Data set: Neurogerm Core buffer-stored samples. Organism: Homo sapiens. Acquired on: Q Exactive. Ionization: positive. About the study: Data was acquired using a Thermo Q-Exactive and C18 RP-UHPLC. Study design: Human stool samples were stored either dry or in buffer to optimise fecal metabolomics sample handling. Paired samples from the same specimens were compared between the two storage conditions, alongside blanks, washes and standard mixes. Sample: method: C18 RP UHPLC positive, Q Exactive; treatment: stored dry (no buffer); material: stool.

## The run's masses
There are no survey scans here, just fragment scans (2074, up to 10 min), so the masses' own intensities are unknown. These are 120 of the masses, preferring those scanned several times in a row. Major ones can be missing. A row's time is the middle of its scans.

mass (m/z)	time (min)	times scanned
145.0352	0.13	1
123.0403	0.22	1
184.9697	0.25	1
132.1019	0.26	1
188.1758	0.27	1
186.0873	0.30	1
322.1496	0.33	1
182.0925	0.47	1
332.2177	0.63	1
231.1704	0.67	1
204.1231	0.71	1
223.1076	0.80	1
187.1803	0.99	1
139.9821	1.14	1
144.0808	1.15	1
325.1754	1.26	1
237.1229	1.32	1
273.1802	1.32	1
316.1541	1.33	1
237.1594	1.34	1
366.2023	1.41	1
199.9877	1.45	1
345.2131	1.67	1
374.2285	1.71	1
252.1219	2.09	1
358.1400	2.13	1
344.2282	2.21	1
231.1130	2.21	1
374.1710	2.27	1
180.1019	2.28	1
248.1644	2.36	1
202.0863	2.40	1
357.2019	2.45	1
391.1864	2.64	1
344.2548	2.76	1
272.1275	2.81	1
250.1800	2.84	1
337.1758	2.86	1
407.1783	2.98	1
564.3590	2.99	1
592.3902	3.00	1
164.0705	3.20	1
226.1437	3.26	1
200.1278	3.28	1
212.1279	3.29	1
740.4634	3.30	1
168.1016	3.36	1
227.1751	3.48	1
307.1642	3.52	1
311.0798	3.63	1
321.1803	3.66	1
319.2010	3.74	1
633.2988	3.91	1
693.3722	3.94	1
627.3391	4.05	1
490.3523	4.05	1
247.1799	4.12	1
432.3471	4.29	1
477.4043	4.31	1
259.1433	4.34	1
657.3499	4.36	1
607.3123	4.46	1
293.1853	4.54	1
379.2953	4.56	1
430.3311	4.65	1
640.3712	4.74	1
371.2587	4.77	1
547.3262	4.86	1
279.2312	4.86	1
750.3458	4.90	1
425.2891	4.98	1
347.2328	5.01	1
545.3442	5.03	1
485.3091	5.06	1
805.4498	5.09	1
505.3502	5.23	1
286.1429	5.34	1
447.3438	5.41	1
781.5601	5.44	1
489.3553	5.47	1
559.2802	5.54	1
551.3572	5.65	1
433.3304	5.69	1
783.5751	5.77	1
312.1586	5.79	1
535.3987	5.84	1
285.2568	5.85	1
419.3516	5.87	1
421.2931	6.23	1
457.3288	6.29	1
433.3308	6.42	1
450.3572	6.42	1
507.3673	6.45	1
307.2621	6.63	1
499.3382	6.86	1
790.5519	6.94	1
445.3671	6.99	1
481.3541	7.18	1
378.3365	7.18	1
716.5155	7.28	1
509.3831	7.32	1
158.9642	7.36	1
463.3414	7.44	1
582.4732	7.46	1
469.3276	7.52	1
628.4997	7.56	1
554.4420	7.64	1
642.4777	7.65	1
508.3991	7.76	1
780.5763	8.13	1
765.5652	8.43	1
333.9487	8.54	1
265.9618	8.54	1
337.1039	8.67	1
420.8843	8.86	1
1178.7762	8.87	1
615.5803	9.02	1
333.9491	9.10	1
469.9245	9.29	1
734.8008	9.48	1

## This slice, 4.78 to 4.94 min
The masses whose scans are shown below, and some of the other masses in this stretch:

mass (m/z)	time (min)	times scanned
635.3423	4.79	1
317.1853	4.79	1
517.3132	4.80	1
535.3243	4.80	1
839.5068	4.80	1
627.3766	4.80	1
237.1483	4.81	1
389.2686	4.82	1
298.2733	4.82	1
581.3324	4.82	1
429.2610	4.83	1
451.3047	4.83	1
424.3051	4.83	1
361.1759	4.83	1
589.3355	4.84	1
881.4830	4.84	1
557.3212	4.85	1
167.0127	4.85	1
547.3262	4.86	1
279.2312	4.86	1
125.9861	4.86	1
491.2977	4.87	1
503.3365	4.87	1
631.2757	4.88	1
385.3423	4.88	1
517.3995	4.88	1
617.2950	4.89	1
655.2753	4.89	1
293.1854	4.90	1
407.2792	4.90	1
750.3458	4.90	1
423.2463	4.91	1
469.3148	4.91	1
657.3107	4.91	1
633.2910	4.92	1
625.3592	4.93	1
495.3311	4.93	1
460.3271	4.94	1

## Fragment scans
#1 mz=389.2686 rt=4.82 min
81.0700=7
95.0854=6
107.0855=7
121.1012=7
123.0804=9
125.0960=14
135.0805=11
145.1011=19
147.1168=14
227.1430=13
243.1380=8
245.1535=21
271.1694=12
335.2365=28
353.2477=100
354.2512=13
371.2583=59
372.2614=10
Composition C24H37O4+; not identified further. Class: Steroids and steroid derivatives.
Peak formulas, by exact mass: 81.0700 C6H9+ | 95.0854 C7H11+ | 107.0855 C8H11+ | 121.1012 C9H13+ | 123.0804 C8H11O+ | 125.0960 C8H13O+ | 135.0805 C9H11O+ | 145.1011 C11H13+ | 147.1168 C11H15+ | 227.1430 C16H19O+ | 243.1380 C16H19O2+ | 245.1535 C16H21O2+ | 271.1694 C18H23O2+ | 335.2365 C24H31O+ | 353.2477 C24H33O2+ | 371.2583 C24H35O3+

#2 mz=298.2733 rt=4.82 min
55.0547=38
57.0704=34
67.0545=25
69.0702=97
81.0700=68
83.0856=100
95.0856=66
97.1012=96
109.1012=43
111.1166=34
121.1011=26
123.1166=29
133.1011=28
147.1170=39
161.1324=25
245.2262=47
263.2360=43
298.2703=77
Composition C18H36NO2+; not identified further.
Peak formulas, by exact mass: 55.0547 C4H7+ | 57.0704 C4H9+ | 67.0545 C5H7+ | 69.0702 C5H9+ | 81.0700 C6H9+ | 83.0856 C6H11+ | 95.0856 C7H11+ | 97.1012 C7H13+ | 109.1012 C8H13+ | 111.1166 C8H15+ | 121.1011 C9H13+ | 123.1166 C9H15+ | 133.1011 C10H13+ | 147.1170 C11H15+ | 161.1324 C12H17+ | 245.2262 C18H29+ | 263.2360 C18H31O+

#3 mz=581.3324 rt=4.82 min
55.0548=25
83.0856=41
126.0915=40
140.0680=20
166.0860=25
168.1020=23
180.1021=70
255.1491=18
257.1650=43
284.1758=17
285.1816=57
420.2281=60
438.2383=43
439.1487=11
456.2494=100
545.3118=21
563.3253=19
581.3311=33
Best ion formula, uncertain: C32H45N4O6+.
Ranked candidates for C32H44N4O6 [M+H]+: CC1CN(C(C)CO)C(=O)Cc2cc(NC(=O)Cc3ccccc3O)ccc2OC1CN(C)C(=O)NC1CCCCC1 (in silico) (5%) | CC1CN(C(C)CO)C(=O)Cc2cc(NC(=O)Cc3cccc(O)c3)ccc2OC1CN(C)C(=O)NC1CCCCC1 (in silico) (4%) | CC(CO)N1CC(CO)C(CN(C)C(=O)NC2CCCCC2)Oc2ccc(NC(=O)Cc3ccccc3)cc2CC1=O (in silico) (4%) | none of these (87%)
Peak formulas, by exact mass: 55.0548 C4H7+ | 83.0856 C6H11+ | 126.0915 C7H12NO+ | 166.0860 C9H12NO2+ | 168.1020 C9H14NO2+ | 180.1021 C10H14NO2+ | 255.1491 C16H19N2O+ | 257.1650 C16H21N2O+ | 284.1758 C17H22N3O+ | 285.1816 C14H25N2O4+ | 420.2281 C25H30N3O3+ | 438.2383 C25H32N3O4+ | 456.2494 C25H34N3O5+ | 545.3118 C32H41N4O4+ | 563.3253 C32H43N4O5+ | 581.3311 C32H45N4O6+ precursor

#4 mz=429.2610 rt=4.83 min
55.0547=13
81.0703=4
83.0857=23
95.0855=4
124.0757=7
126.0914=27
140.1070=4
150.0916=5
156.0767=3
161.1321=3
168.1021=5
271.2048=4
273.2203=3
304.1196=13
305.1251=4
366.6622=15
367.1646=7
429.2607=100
Composition C24H38NaO5+; not identified further. This ion alone may not settle the call.

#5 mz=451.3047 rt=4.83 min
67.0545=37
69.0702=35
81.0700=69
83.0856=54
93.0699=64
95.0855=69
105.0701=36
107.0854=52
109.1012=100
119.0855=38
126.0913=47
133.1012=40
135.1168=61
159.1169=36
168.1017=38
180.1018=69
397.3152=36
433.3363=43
Best ion formula, uncertain: C26H43O6+.
Peak formulas, by exact mass: 67.0545 C5H7+ | 69.0702 C5H9+ | 81.0700 C6H9+ | 83.0856 C6H11+ | 93.0699 C7H9+ | 95.0855 C7H11+ | 105.0701 C8H9+ | 107.0854 C8H11+ | 109.1012 C8H13+ | 119.0855 C9H11+ | 133.1012 C10H13+ | 135.1168 C10H15+ | 159.1169 C12H15+

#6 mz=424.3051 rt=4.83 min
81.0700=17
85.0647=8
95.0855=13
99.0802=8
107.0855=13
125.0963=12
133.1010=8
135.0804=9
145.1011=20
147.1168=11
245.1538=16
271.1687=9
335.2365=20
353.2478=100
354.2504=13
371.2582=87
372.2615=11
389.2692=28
[M+NH4]+ of C24H38O5; probably CC(CCC(=O)O)C1CCC2C3C(=O)C(O)C4CC(O)CCC4(C)C3CCC12C or a near isomer. Class: Steroids and steroid derivatives.
Ranked candidates for C24H38O5 [M+NH4]+: CC(CCC(=O)O)C1CCC2C3C(=O)C(O)C4CC(O)CCC4(C)C3CCC12C (11%) | none of these (89%)
Peak formulas, by exact mass: 81.0700 C6H9+ | 85.0647 C5H9O+ | 95.0855 C7H11+ | 99.0802 C6H11O+ | 107.0855 C8H11+ | 125.0963 C8H13O+ | 133.1010 C10H13+ | 135.0804 C9H11O+ | 145.1011 C11H13+ | 147.1168 C11H15+ | 335.2365 C24H31O+ | 353.2478 C24H33O2+ | 371.2582 C24H35O3+ | 389.2692 C24H37O4+

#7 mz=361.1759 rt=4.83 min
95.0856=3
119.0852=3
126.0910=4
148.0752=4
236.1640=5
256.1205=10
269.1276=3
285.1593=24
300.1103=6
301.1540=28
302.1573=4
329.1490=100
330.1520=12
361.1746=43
Composition C19H25N2O5+; not identified further.
Peak formulas, by exact mass: 236.1640 C14H22NO2+ | 256.1205 C15H16N2O2+• | 285.1593 C17H21N2O2+ | 301.1540 C17H21N2O3+ | 329.1490 C18H21N2O4+ | 361.1746 C19H25N2O5+ precursor

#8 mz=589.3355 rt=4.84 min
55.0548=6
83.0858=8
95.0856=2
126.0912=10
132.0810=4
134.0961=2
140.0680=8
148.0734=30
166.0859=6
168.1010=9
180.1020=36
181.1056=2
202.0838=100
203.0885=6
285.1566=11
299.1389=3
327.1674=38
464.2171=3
Low-mass fragments fit 83.0858 C6H11+, 55.0548 C4H7+. Formula: undetermined. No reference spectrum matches.

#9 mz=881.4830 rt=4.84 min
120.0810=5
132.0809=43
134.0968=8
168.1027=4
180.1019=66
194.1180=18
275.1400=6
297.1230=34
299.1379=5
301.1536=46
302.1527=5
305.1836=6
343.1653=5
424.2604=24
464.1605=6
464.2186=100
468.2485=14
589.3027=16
Low-mass fragments fit 134.0968 C9H12N+, 132.0809 C9H10N+. Formula: undetermined. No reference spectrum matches.

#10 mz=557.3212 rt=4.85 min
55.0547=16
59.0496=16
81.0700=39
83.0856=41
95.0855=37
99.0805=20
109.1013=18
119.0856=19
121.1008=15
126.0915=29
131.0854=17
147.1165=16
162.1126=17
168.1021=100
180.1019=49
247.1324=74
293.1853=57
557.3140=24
Low-mass fragments fit 162.1126 C7H16NO3+, 147.1165 C11H15+, 131.0854 C10H11+, 126.0915 C7H12NO+, 121.1008 C9H13+, 119.0856 C9H11+, 109.1013 C8H13+, 99.0805 C6H11O+, 95.0855 C7H11+, 83.0856 C6H11+, 81.0700 C6H9+, 59.0496 C3H7O+, 55.0547 C4H7+. Ranked ion formulas (unconfirmed): C31H45N2O7+, score 0.39. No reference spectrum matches.

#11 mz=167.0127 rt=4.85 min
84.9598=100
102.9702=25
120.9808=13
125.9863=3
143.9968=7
Reads as inorganic or metal-containing ion.

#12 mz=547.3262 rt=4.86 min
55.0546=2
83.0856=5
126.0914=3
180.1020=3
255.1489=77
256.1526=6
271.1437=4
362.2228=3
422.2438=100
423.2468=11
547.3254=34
C32H43N4O4+; most likely C32H42N4O4 as [M+H]+. No structure assigned. Class: Tetrapyrroles and derivatives.
Peak formulas, by exact mass: 83.0856 C6H11+ | 255.1489 C16H19N2O+ | 271.1437 C16H19N2O2+ | 422.2438 C25H32N3O3+ | 547.3254 C32H43N4O4+ precursor

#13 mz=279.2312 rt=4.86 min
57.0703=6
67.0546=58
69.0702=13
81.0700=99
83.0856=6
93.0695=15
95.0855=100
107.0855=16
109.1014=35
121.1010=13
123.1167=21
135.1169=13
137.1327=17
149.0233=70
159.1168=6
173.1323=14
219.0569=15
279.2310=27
Composition C18H31O2+; not identified further. Class: Fatty Acyls.
Peak formulas, by exact mass: 57.0703 C4H9+ | 67.0546 C5H7+ | 69.0702 C5H9+ | 81.0700 C6H9+ | 83.0856 C6H11+ | 93.0695 C7H9+ | 95.0855 C7H11+ | 107.0855 C8H11+ | 109.1014 C8H13+ | 121.1010 C9H13+ | 123.1167 C9H15+ | 135.1169 C10H15+ | 137.1327 C10H17+ | 279.2310 C18H31O2+ precursor

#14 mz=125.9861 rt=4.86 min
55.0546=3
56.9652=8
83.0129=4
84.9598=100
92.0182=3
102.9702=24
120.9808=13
Reads as calcium adduct ion (CaC3H4NO2+).

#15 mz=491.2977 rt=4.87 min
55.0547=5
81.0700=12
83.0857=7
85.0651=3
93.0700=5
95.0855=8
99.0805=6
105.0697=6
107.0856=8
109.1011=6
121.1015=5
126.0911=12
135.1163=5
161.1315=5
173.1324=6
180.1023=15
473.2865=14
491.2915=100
Losses from the precursor: H2O to 473.2865. Low-mass fragments fit 173.1324 C13H17+, 135.1163 C10H15+, 121.1015 C9H13+, 109.1011 C8H13+, 107.0856 C8H11+, 105.0697 C8H9+, 99.0805 C6H11O+, 95.0855 C7H11+, 93.0700 C7H9+, 85.0651 C5H9O+, 83.0857 C6H11+, 81.0700 C6H9+, 55.0547 C4H7+. Ranked ion formulas (unconfirmed): C23H43N2O9+, score 0.13. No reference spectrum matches.

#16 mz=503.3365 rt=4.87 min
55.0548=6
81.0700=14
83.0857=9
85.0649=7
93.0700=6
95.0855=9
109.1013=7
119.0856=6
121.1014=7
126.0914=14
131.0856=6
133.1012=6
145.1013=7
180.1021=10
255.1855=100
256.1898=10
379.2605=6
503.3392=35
Composition C30H47O6+; not identified further. A better scan would help confirm this. Some main peaks are unassigned, so the spectrum may be mixed.

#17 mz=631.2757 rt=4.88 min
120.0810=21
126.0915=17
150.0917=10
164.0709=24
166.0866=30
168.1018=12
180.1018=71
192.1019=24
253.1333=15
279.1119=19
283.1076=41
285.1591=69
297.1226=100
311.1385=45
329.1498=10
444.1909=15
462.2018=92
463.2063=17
Low-mass fragments fit 150.0917 C9H12NO+, 126.0915 C7H12NO+, 120.0810 C8H10N+. Often a marker: 120.0810 (phenylalanine immonium); isomers are possible. Formula: undetermined. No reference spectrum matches.

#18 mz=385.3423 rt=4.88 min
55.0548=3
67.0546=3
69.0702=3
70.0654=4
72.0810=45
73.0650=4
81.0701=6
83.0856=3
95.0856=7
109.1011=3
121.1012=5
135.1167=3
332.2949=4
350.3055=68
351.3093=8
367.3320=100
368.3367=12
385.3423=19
C22H45N2O3+; most likely C22H44N2O3 as [M+H]+. No structure assigned.
Peak formulas, by exact mass: 72.0810 C4H10N+ | 81.0701 C6H9+ | 95.0856 C7H11+ | 121.1012 C9H13+ | 350.3055 C22H40NO2+ | 367.3320 C22H43N2O2+ | 385.3423 C22H45N2O3+ precursor

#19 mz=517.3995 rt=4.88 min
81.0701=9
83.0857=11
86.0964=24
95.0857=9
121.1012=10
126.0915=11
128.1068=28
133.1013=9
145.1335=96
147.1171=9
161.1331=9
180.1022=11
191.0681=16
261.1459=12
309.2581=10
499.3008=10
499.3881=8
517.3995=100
C31H53N2O4+; most likely C31H52N2O4 as [M+H]+. No structure assigned. Class: Steroids and steroid derivatives.
Ranked candidates for C31H52N2O4 [M+H]+: CC(=O)NCCCCCNC(=O)CCC(C)C1CCC2C3CCC4CC(O)CCC4(C)C3CC(=O)C12C (in silico) (14%) | CC(=O)NCCCCCNC(=O)CCC(C)C1CCC2C3C(O)CC4CC(=O)CCC4(C)C3CCC12C (in silico) (4%) | none of these (82%)
Peak formulas, by exact mass: 81.0701 C6H9+ | 83.0857 C6H11+ | 86.0964 C5H12N+ | 95.0857 C7H11+ | 121.1012 C9H13+ | 126.0915 C7H12NO+ | 128.1068 C7H14NO+ | 133.1013 C10H13+ | 145.1335 C7H17N2O+ | 147.1171 C11H15+ | 161.1331 C12H17+ | 180.1022 C10H14NO2+ | 309.2581 C23H33+ | 499.3881 C31H51N2O3+ | 517.3995 C31H53N2O4+ precursor

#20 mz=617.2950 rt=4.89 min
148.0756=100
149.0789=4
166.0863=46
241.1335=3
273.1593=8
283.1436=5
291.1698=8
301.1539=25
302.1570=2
Best ion formula, uncertain: C34H41N4O7+. This ion alone may not settle the call.
Peak formulas, by exact mass: 148.0756 C9H10NO+ | 166.0863 C9H12NO2+ | 273.1593 C16H21N2O2+ | 283.1436 C17H19N2O2+ | 291.1698 C16H23N2O3+ | 301.1539 C17H21N2O3+

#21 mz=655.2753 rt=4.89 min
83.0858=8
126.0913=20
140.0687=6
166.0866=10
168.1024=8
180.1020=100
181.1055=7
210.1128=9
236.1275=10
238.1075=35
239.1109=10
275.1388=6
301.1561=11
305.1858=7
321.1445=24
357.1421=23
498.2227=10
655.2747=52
C34H40N4NaO8+; most likely C34H40N4O8 as [M+Na]+. No structure assigned. This ion alone may not settle the call.
Peak formulas, by exact mass: 83.0858 C6H11+ | 126.0913 C7H12NO+ | 140.0687 C5H11NNaO2+ | 166.0866 C9H12NO2+ | 168.1024 C9H14NO2+ | 180.1020 C10H14NO2+ | 210.1128 C11H16NO3+ | 236.1275 C13H18NO3+ | 238.1075 C12H16NO4+ | 275.1388 C15H19N2O3+ | 305.1858 C17H25N2O3+ | 655.2747 C34H40N4NaO8+ precursor

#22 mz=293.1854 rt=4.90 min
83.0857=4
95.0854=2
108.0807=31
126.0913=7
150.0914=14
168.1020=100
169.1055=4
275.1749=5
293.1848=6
Composition C16H25N2O3+; not identified further.
Peak formulas, by exact mass: 108.0807 C7H10N+ | 126.0913 C7H12NO+ | 150.0914 C9H12NO+ | 168.1020 C9H14NO2+ | 275.1749 C16H23N2O2+ | 293.1848 C16H25N2O3+ precursor

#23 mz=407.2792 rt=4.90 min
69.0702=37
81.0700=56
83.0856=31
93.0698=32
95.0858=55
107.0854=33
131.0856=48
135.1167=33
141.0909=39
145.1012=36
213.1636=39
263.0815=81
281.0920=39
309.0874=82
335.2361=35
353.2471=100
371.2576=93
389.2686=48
Comes out with scan 6, and together they fit one molecule, C24H38O5, as [M+NH4]+ there and [M+H]+ here. That would make the ion C24H39O5+.
Ranked candidates for C24H38O5 [M+H]+: 3-Dehydrocholic acid, CC(CCC(=O)O)C1CCC2C3C(O)CC4CC(=O)CCC4(C)C3CC(O)C12C (12%) | C=CCCC=CC=CCCCCCCC1CCC(C2CCC(CC(=O)O)OO2)O1 (4%) | none of these (84%)
Peak formulas, by exact mass: 69.0702 C5H9+ | 81.0700 C6H9+ | 83.0856 C6H11+ | 93.0698 C7H9+ | 95.0858 C7H11+ | 107.0854 C8H11+ | 131.0856 C10H11+ | 135.1167 C10H15+ | 141.0909 C8H13O2+ | 145.1012 C11H13+ | 213.1636 C16H21+ | 335.2361 C24H31O+ | 353.2471 C24H33O2+ | 371.2576 C24H35O3+ | 389.2686 C24H37O4+

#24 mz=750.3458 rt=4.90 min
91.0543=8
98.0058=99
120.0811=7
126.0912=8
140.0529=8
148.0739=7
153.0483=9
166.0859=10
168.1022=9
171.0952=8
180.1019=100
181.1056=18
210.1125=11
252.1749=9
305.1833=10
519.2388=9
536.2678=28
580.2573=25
[M+H]+ of C38H51N7O5S2; best candidate, uncertain: CC(C)c1nc(CN(C)C(=O)NC(CCNCCO)C(=O)NC(CCC(Cc2ccccc2)NC(=O)OCc2cncs2)Cc2ccccc2)cs1. Class: Carboxylic acids and derivatives.
Ranked candidates for C38H51N7O5S2 [M+H]+: CC(C)c1nc(CN(C)C(=O)NC(CCNCCO)C(=O)NC(CCC(Cc2ccccc2)NC(=O)OCc2cncs2)Cc2ccccc2)cs1 (65%) | none of these (35%)
Peak formulas, by exact mass: 91.0543 C7H7+ | 98.0058 C4H4NS+ | 120.0811 C8H10N+ | 126.0912 C7H12NO+ | 140.0529 C7H10NS+ | 153.0483 C7H9N2S+ | 166.0859 C9H12NO2+ | 171.0952 C8H15N2S+

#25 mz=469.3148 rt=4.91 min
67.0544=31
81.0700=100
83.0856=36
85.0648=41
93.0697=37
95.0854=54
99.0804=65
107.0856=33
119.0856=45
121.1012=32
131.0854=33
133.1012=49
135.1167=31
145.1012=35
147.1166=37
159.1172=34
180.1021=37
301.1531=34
Best ion formula, uncertain: C26H45O7+. This ion alone may not settle the call.
Peak formulas, by exact mass: 67.0544 C5H7+ | 81.0700 C6H9+ | 83.0856 C6H11+ | 85.0648 C5H9O+ | 93.0697 C7H9+ | 95.0854 C7H11+ | 99.0804 C6H11O+ | 107.0856 C8H11+ | 119.0856 C9H11+ | 121.1012 C9H13+ | 131.0854 C10H11+ | 133.1012 C10H13+ | 135.1167 C10H15+ | 145.1012 C11H13+ | 147.1166 C11H15+ | 159.1172 C12H15+

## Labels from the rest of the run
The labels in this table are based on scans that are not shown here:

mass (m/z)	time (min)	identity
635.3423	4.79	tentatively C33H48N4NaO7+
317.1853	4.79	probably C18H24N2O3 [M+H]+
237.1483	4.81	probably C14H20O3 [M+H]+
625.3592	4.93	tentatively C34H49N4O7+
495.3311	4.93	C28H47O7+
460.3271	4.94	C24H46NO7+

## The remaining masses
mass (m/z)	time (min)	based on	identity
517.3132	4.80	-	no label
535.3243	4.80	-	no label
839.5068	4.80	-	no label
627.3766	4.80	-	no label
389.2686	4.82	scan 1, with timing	probably [M+H-H2O]+ of the molecule that gives 424.3051 (C24H38O5)
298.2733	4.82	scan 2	C18H36NO2+
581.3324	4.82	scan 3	tentatively C32H45N4O6+
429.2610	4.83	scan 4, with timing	probably [M+Na]+ of the molecule that gives 424.3051 (C24H38O5)
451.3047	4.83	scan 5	tentatively C26H43O6+
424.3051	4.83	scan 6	likely CC(CCC(=O)O)C1CCC2C3C(=O)C(O)C4CC(O)CCC4(C)C3CCC12C or an isomer, C24H38O5 [M+NH4]+
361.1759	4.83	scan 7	C19H25N2O5+
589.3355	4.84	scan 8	no label
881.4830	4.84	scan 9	no label
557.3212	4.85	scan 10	no label
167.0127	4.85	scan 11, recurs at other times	probably an inorganic or metal-containing ion (perhaps background, or a peak's tail)
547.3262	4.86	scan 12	probably C32H42N4O4 [M+H]+
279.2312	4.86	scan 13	C18H31O2+
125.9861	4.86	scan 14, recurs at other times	probably a calcium adduct ion (perhaps background, or a peak's tail)
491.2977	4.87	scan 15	no label
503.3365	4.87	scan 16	probably C30H47O6+ (the spectrum may be mixed)
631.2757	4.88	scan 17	no label
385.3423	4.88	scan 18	probably C22H44N2O3 [M+H]+
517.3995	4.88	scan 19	probably C31H52N2O4 [M+H]+
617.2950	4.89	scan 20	tentatively C34H41N4O7+
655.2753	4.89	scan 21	probably C34H40N4O8 [M+Na]+
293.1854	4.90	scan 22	C16H25N2O3+
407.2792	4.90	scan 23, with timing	probably [M+H]+ of the molecule that gives 424.3051 (C24H38O5)
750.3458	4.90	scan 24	tentatively CC(C)c1nc(CN(C)C(=O)NC(CCNCCO)C(=O)NC(CCC(Cc2ccccc2)NC(=O)OCc2cncs2)Cc2ccccc2)cs1, C38H51N7O5S2 [M+H]+
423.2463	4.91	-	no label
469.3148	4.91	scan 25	tentatively C26H45O7+
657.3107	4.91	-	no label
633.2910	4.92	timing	probably [M+H]+ of the molecule that gives 655.2753 (C34H40N4O8)

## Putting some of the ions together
- At 4.83 min, 4 masses probably come from one molecule, likely CC(CCC(=O)O)C1CCC2C3C(=O)C(O)C4CC(O)CCC4(C)C3CCC12C or an isomer (C24H38O5): 424.3051 [M+NH4]+, 407.2792 [M+H]+, 429.2610 [M+Na]+ and 389.2686 [M+H-H2O]+.
- At 4.89 min, 2 masses probably come from one molecule, C34H40N4O8: 655.2753 [M+Na]+ and 633.2910 [M+H]+.